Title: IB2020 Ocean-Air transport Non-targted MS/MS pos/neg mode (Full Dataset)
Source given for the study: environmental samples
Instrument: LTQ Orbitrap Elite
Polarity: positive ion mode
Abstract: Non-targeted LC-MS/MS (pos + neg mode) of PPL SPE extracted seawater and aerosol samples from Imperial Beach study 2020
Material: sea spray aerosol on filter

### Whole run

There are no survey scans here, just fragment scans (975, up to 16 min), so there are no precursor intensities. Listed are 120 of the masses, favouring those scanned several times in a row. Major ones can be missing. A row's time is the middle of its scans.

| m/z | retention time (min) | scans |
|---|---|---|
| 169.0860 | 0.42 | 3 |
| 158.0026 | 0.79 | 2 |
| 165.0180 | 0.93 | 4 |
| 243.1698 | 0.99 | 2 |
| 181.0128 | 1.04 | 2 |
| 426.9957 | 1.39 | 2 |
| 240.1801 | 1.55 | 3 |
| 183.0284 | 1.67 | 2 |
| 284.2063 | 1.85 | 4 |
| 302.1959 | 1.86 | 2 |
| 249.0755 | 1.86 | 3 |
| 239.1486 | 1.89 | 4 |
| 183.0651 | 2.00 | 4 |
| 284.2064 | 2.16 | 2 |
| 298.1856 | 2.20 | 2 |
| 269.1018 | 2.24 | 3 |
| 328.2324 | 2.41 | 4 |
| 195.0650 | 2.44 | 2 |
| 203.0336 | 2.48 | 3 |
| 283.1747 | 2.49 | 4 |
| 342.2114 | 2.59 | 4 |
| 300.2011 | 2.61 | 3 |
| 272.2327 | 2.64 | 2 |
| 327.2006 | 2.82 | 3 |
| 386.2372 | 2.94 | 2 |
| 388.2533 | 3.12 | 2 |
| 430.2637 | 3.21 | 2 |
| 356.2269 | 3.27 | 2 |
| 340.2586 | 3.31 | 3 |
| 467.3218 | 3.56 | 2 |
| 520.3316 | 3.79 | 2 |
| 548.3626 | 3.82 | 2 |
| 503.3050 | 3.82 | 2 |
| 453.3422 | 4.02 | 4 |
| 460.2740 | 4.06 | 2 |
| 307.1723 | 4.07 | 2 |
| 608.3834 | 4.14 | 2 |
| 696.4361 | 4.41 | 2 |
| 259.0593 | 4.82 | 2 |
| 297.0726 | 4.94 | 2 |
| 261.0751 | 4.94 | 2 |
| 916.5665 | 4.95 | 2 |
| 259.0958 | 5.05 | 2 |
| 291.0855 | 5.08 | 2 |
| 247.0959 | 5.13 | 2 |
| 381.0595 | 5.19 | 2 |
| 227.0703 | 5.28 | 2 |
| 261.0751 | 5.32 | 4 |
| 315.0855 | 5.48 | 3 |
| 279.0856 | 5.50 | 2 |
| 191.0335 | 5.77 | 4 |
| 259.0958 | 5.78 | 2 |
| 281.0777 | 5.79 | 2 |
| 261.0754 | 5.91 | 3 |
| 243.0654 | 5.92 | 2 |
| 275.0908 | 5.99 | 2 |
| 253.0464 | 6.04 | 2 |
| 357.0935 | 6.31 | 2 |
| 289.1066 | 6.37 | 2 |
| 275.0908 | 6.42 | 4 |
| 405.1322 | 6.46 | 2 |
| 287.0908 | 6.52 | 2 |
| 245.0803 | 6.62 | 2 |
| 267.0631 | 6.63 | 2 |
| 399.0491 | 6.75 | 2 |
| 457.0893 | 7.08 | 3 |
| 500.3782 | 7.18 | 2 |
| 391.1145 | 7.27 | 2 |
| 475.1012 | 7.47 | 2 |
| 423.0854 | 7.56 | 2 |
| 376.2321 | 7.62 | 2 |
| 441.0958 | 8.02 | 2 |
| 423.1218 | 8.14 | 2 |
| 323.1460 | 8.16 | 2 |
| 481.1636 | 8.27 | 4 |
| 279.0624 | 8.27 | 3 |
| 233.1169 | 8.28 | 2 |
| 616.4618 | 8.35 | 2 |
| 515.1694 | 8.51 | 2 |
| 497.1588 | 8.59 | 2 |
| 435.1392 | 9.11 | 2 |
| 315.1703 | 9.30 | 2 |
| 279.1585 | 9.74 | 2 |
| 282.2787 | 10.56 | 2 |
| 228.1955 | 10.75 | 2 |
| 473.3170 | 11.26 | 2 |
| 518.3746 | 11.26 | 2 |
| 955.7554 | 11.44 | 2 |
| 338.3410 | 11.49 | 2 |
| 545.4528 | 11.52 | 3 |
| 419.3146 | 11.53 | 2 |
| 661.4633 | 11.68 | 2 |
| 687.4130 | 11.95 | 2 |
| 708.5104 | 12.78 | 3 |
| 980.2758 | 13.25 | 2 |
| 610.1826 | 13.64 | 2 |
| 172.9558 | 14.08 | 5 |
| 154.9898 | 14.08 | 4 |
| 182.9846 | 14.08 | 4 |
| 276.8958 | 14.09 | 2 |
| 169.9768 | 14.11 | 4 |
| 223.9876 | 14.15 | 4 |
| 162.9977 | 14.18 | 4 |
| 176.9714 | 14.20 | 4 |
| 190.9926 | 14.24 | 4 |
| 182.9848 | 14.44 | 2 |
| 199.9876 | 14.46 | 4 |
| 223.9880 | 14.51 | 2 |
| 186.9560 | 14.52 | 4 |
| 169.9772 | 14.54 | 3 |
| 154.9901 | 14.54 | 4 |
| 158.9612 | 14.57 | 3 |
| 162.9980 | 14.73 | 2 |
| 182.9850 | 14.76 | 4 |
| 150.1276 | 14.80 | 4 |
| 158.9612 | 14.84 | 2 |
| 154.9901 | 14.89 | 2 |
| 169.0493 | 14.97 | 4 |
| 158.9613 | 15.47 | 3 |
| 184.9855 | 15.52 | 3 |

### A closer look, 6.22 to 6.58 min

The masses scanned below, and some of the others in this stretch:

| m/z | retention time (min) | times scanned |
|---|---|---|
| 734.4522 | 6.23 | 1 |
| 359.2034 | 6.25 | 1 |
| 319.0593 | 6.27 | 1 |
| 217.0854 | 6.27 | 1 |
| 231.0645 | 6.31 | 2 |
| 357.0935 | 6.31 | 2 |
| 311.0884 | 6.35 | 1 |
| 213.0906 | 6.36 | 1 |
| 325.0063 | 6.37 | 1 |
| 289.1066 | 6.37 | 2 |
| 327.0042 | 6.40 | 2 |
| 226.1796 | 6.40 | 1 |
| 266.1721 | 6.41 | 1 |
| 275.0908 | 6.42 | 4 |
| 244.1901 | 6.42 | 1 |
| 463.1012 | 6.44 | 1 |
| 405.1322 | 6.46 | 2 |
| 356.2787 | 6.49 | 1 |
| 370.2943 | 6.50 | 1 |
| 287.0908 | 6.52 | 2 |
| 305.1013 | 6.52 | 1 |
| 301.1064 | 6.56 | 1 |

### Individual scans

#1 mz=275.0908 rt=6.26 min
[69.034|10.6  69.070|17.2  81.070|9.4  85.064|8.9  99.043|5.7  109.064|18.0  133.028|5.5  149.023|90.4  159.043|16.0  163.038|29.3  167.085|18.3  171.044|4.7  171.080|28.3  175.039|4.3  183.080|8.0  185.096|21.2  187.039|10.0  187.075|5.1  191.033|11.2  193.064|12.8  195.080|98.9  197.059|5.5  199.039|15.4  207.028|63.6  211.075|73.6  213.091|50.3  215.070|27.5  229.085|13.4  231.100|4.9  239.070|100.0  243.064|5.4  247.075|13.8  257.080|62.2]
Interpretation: Ion C15H15O5+, likely [M+H]+ of C15H14O5; structure open.
Peak formulas, by exact mass:
- 69.034 C4H5O+
- 69.070 C5H9+
- 81.070 C6H9+
- 85.064 C5H9O+
- 99.043 C5H7O2+
- 109.064 C7H9O+
- 133.028 C8H5O2+
- 149.023 C8H5O3+
- 159.043 C10H7O2+
- 163.038 C9H7O3+
- 167.085 C13H11+
- 171.044 C11H7O2+
- 171.080 C12H11O+
- 175.039 C10H7O3+
- 183.080 C13H11O+ loss of C2H4O4
- 185.096 C13H13O+ loss of C2H2O4
- 187.039 C11H7O3+ loss of C4H8O2
- 187.075 C12H11O2+ loss of C3H4O3
- 191.033 C10H7O4+ loss of C5H8O
- 193.064 C14H9O+
- 195.080 C14H11O+ loss of CH4O4
- 197.059 C13H9O2+ loss of C2H6O3
- 199.039 C12H7O3+ loss of C3H8O2
- 207.028 C10H7O5+ loss of C5H8
- 211.075 C14H11O2+ loss of CH2O2 + H2O
- 213.091 C14H13O2+ loss of CH2O3
- 215.070 C13H11O3+ loss of C2H4O2
- 229.085 C14H13O3+ loss of CH2O2
- 231.100 C14H15O3+ loss of CO2
- 239.070 C15H11O3+ loss of 2 H2O
- 243.064 C14H11O4+ loss of CH4O
- 257.080 C15H13O4+ loss of H2O

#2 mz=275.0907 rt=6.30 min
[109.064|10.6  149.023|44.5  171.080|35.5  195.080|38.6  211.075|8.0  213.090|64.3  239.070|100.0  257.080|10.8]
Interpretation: Ion C15H15O5+, likely [M+H]+ of C15H14O5; structure open.
Peak formulas, by exact mass:
- 109.064 C7H9O+
- 149.023 C8H5O3+
- 171.080 C12H11O+
- 195.080 C14H11O+ loss of CH4O4
- 211.075 C14H11O2+ loss of CH2O2 + H2O
- 213.090 C14H13O2+ loss of CH2O3
- 239.070 C15H11O3+ loss of 2 H2O
- 257.080 C15H13O4+ loss of H2O

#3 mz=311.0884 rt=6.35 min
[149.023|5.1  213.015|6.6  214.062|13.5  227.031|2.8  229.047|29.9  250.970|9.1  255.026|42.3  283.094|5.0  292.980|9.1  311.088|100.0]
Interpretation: Ion formula probably C16H16NaO5+.
Peak formulas, by exact mass:
- 149.023 C8H5O3+
- 213.015 C10H6NaO4+ loss of C6H10O
- 214.062 C13H10O3+•
- 227.031 C11H8NaO4+ loss of C5H8O
- 229.047 C11H10NaO4+ loss of C5H6O
- 255.026 C12H8NaO5+ loss of C4H8
- 283.094 C15H16NaO4+ loss of CO
- 311.088 C16H16NaO5+ precursor

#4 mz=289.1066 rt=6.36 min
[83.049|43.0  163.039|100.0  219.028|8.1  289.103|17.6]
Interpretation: Ion C16H17O5+, likely [M+H]+ of C16H16O5; structure open.
Peak formulas, by exact mass:
- 83.049 C5H7O+
- 163.039 C9H7O3+
- 219.028 C11H7O5+ loss of C5H10
- 289.103 C16H17O5+ precursor

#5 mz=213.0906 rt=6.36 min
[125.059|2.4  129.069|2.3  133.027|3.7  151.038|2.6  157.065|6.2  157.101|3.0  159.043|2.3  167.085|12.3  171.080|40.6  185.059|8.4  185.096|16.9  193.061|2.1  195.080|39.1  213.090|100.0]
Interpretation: Ion formula C14H13O2+; adduct and structure open.
Peak formulas, by exact mass:
- 125.059 C7H9O2+ loss of C7H4
- 129.069 C10H9+ loss of C4H4O2
- 133.027 C8H5O2+ loss of C6H8
- 157.065 C11H9O+ loss of C3H4O
- 157.101 C12H13+ loss of C2O2
- 159.043 C10H7O2+ loss of C4H6
- 167.085 C13H11+ loss of CH2O2
- 171.080 C12H11O+ loss of C2H2O
- 185.059 C12H9O2+ loss of C2H4
- 185.096 C13H13O+ loss of CO
- 195.080 C14H11O+ loss of H2O
- 213.090 C14H13O2+ precursor

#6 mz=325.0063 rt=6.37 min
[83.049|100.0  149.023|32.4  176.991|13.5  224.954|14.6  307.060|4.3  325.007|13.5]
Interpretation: Low-mass fragments fit 83.049 C5H7O+. Ranked ion formulas (unconfirmed): C14H14BrO4+ 0.29. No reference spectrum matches.

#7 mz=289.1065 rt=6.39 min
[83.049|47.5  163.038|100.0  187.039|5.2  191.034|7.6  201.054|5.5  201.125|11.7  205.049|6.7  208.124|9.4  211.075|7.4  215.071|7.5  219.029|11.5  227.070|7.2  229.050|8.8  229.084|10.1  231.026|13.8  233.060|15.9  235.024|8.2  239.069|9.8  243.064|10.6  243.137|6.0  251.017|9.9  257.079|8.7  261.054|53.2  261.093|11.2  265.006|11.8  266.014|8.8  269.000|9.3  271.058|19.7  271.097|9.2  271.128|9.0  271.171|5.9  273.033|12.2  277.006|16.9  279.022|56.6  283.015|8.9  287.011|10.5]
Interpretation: Losses from the precursor: C2H6O to 243.064. Low-mass fragments fit 83.049 C5H7O+. No formula scored well. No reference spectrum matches.

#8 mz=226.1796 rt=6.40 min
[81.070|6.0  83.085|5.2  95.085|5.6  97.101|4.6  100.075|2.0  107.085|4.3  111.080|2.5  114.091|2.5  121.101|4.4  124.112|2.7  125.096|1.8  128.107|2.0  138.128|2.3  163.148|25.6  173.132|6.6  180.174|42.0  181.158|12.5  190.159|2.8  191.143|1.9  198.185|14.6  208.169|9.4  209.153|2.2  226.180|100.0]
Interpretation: Ion formula C13H24NO2+; adduct and structure open.
Peak formulas, by exact mass:
- 81.070 C6H9+
- 83.085 C6H11+
- 95.085 C7H11+
- 97.101 C7H13+
- 100.075 C5H10NO+
- 107.085 C8H11+
- 111.080 C7H11O+
- 114.091 C6H12NO+
- 121.101 C9H13+
- 124.112 C8H14N+
- 125.096 C8H13O+
- 128.107 C7H14NO+ loss of C6H10O
- 138.128 C9H16N+ loss of C4H8O2
- 163.148 C12H19+ loss of CH5NO2
- 173.132 C13H17+ loss of 2 H2O + NH3
- 180.174 C12H22N+ loss of CH2O2
- 181.158 C12H21O+ loss of CH3NO
- 190.159 C13H20N+ loss of 2 H2O
- 191.143 C13H19O+ loss of H2O + NH3
- 198.185 C12H24NO+ loss of CO
- 208.169 C13H22NO+ loss of H2O
- 209.153 C13H21O2+ loss of NH3
- 226.180 C13H24NO2+ precursor

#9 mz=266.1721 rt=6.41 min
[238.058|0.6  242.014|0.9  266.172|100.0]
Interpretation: Ion formula probably C13H25NNaO3+. This ion alone may not settle the call.

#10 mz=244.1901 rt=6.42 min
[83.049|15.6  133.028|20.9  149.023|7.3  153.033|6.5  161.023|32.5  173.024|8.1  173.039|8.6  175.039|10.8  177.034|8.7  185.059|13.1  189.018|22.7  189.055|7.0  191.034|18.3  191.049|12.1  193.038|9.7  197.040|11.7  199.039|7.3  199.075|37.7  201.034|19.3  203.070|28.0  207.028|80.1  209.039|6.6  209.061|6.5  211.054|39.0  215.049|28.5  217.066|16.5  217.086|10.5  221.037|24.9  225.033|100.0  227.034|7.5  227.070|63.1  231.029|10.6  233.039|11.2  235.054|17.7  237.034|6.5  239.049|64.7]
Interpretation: Ion formula probably C13H26NO3+. Some main peaks are unassigned, so the spectrum may be mixed.

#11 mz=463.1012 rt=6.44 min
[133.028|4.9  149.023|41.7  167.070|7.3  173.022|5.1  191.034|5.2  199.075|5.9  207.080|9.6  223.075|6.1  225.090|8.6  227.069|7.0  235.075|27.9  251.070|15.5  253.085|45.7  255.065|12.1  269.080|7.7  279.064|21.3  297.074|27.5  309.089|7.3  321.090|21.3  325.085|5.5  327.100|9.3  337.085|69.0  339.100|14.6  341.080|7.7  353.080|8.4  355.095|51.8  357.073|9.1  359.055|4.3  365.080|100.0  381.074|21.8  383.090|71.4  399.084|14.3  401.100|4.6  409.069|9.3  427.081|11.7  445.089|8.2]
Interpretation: Ion formula C25H19O9+; adduct and structure open.
Peak formulas, by exact mass:
- 133.028 C8H5O2+
- 149.023 C8H5O3+
- 167.070 C9H11O3+
- 191.034 C10H7O4+
- 199.075 C13H11O2+
- 207.080 C15H11O+
- 223.075 C15H11O2+
- 225.090 C15H13O2+
- 227.069 C14H11O3+
- 235.075 C16H11O2+
- 251.070 C16H11O3+
- 253.085 C16H13O3+
- 255.065 C15H11O4+
- 269.080 C16H13O4+
- 279.064 C17H11O4+
- 297.074 C17H13O5+
- 309.089 C22H13O2+
- 321.090 C23H13O2+
- 325.085 C22H13O3+
- 327.100 C22H15O3+
- 337.085 C23H13O3+
- 339.100 C23H15O3+
- 341.080 C22H13O4+
- 353.080 C23H13O4+
- 355.095 C23H15O4+
- 357.073 C22H13O5+
- 359.055 C21H11O6+
- 365.080 C24H13O4+
- 381.074 C24H13O5+
- 383.090 C24H15O5+ loss of CH4O4
- 399.084 C24H15O6+ loss of CH2O2 + H2O
- 401.100 C24H17O6+ loss of CH2O3
- 409.069 C25H13O6+ loss of 3 H2O
- 427.081 C25H15O7+ loss of 2 H2O
- 445.089 C25H17O8+ loss of H2O

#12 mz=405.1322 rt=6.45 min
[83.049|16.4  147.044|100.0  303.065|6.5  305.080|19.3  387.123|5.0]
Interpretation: Ion C24H21O6+, likely [M+H]+ of C24H20O6; structure open.
Peak formulas, by exact mass:
- 83.049 C5H7O+
- 147.044 C9H7O2+
- 303.065 C19H11O4+
- 305.080 C19H13O4+
- 387.123 C24H19O5+ loss of H2O

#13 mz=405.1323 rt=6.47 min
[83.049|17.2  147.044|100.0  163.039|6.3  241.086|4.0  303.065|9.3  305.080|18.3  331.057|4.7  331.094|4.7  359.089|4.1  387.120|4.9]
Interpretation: Ion formula C24H21O6+; adduct and structure open.
Peak formulas, by exact mass:
- 83.049 C5H7O+
- 147.044 C9H7O2+
- 163.039 C9H7O3+
- 241.086 C15H13O3+
- 303.065 C19H11O4+
- 305.080 C19H13O4+
- 331.094 C21H15O4+ loss of C3H6O2
- 359.089 C22H15O5+ loss of C2H6O
- 387.120 C24H19O5+ loss of H2O

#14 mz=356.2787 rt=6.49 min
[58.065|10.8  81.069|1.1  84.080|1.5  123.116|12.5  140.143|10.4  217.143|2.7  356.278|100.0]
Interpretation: Ion formula C20H38NO4+; adduct and structure open. Likely class: Fatty Acyls.
Peak formulas, by exact mass:
- 58.065 C3H8N+
- 81.069 C6H9+
- 84.080 C5H10N+
- 123.116 C9H15+
- 140.143 C9H18N+
- 217.143 C11H21O4+
- 356.278 C20H38NO4+ precursor

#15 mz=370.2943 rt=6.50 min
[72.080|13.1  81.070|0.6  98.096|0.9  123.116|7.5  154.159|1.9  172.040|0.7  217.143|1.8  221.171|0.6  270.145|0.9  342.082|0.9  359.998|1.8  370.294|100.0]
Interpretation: Ion formula C21H40NO4+; adduct and structure open.
Peak formulas, by exact mass:
- 72.080 C4H10N+
- 81.070 C6H9+
- 98.096 C6H12N+
- 123.116 C9H15+
- 154.159 C10H20N+
- 217.143 C11H21O4+
- 370.294 C21H40NO4+ precursor

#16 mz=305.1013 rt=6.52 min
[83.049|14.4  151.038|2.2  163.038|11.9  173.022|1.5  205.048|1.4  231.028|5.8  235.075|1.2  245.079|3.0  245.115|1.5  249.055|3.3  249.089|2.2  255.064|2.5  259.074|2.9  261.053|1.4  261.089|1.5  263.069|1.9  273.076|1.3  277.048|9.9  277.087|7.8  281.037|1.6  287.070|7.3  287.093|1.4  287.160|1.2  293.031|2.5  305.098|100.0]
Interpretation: Ion formula probably C16H17O6+.

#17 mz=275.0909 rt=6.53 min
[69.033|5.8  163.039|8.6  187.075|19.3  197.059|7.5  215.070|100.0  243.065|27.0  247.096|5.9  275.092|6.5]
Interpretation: Ion formula C15H15O5+; adduct and structure open.
Peak formulas, by exact mass:
- 69.033 C4H5O+
- 163.039 C9H7O3+
- 187.075 C12H11O2+ loss of C3H4O3
- 197.059 C13H9O2+ loss of C2H6O3
- 215.070 C13H11O3+ loss of C2H4O2
- 243.065 C14H11O4+ loss of CH4O
- 247.096 C14H15O4+ loss of CO
- 275.092 C15H15O5+ precursor

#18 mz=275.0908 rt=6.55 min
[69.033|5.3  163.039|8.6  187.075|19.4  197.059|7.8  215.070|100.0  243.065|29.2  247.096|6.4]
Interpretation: Ion formula C15H15O5+; adduct and structure open.
Peak formulas, by exact mass:
- 69.033 C4H5O+
- 163.039 C9H7O3+
- 187.075 C12H11O2+ loss of C3H4O3
- 197.059 C13H9O2+ loss of C2H6O3
- 215.070 C13H11O3+ loss of C2H4O2
- 243.065 C14H11O4+ loss of CH4O
- 247.096 C14H15O4+ loss of CO

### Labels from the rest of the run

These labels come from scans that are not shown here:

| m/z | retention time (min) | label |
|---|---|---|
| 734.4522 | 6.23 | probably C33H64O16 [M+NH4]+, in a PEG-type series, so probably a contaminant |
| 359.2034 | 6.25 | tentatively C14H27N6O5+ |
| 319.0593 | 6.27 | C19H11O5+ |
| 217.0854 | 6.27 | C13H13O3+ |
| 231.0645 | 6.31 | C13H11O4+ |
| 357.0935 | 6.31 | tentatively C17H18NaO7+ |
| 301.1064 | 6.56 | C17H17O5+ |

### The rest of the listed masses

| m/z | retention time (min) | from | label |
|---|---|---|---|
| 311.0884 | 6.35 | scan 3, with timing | probably [M+Na]+ of the molecule that gives 289.1066 (C16H16O5) |
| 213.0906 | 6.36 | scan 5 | C14H13O2+ |
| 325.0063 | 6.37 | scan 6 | unassigned |
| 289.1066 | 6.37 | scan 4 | probably C16H16O5 [M+H]+ |
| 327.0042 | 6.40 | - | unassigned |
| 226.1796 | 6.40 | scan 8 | C13H24NO2+ |
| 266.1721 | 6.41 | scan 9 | tentatively C13H25NNaO3+ |
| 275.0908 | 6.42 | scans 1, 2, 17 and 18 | probably C15H14O5 [M+H]+ |
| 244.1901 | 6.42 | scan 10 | tentatively C13H26NO3+ (the spectrum may be mixed) |
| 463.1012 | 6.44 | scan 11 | C25H19O9+ |
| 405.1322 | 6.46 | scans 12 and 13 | probably C24H20O6 [M+H]+ |
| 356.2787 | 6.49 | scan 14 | C20H38NO4+ |
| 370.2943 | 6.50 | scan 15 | C21H40NO4+ |
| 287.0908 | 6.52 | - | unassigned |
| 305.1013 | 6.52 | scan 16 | tentatively C16H17O6+ |

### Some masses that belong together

- At 6.37 min, 2 masses probably come from one molecule, C16H16O5: 289.1066 [M+H]+ and 311.0884 [M+Na]+.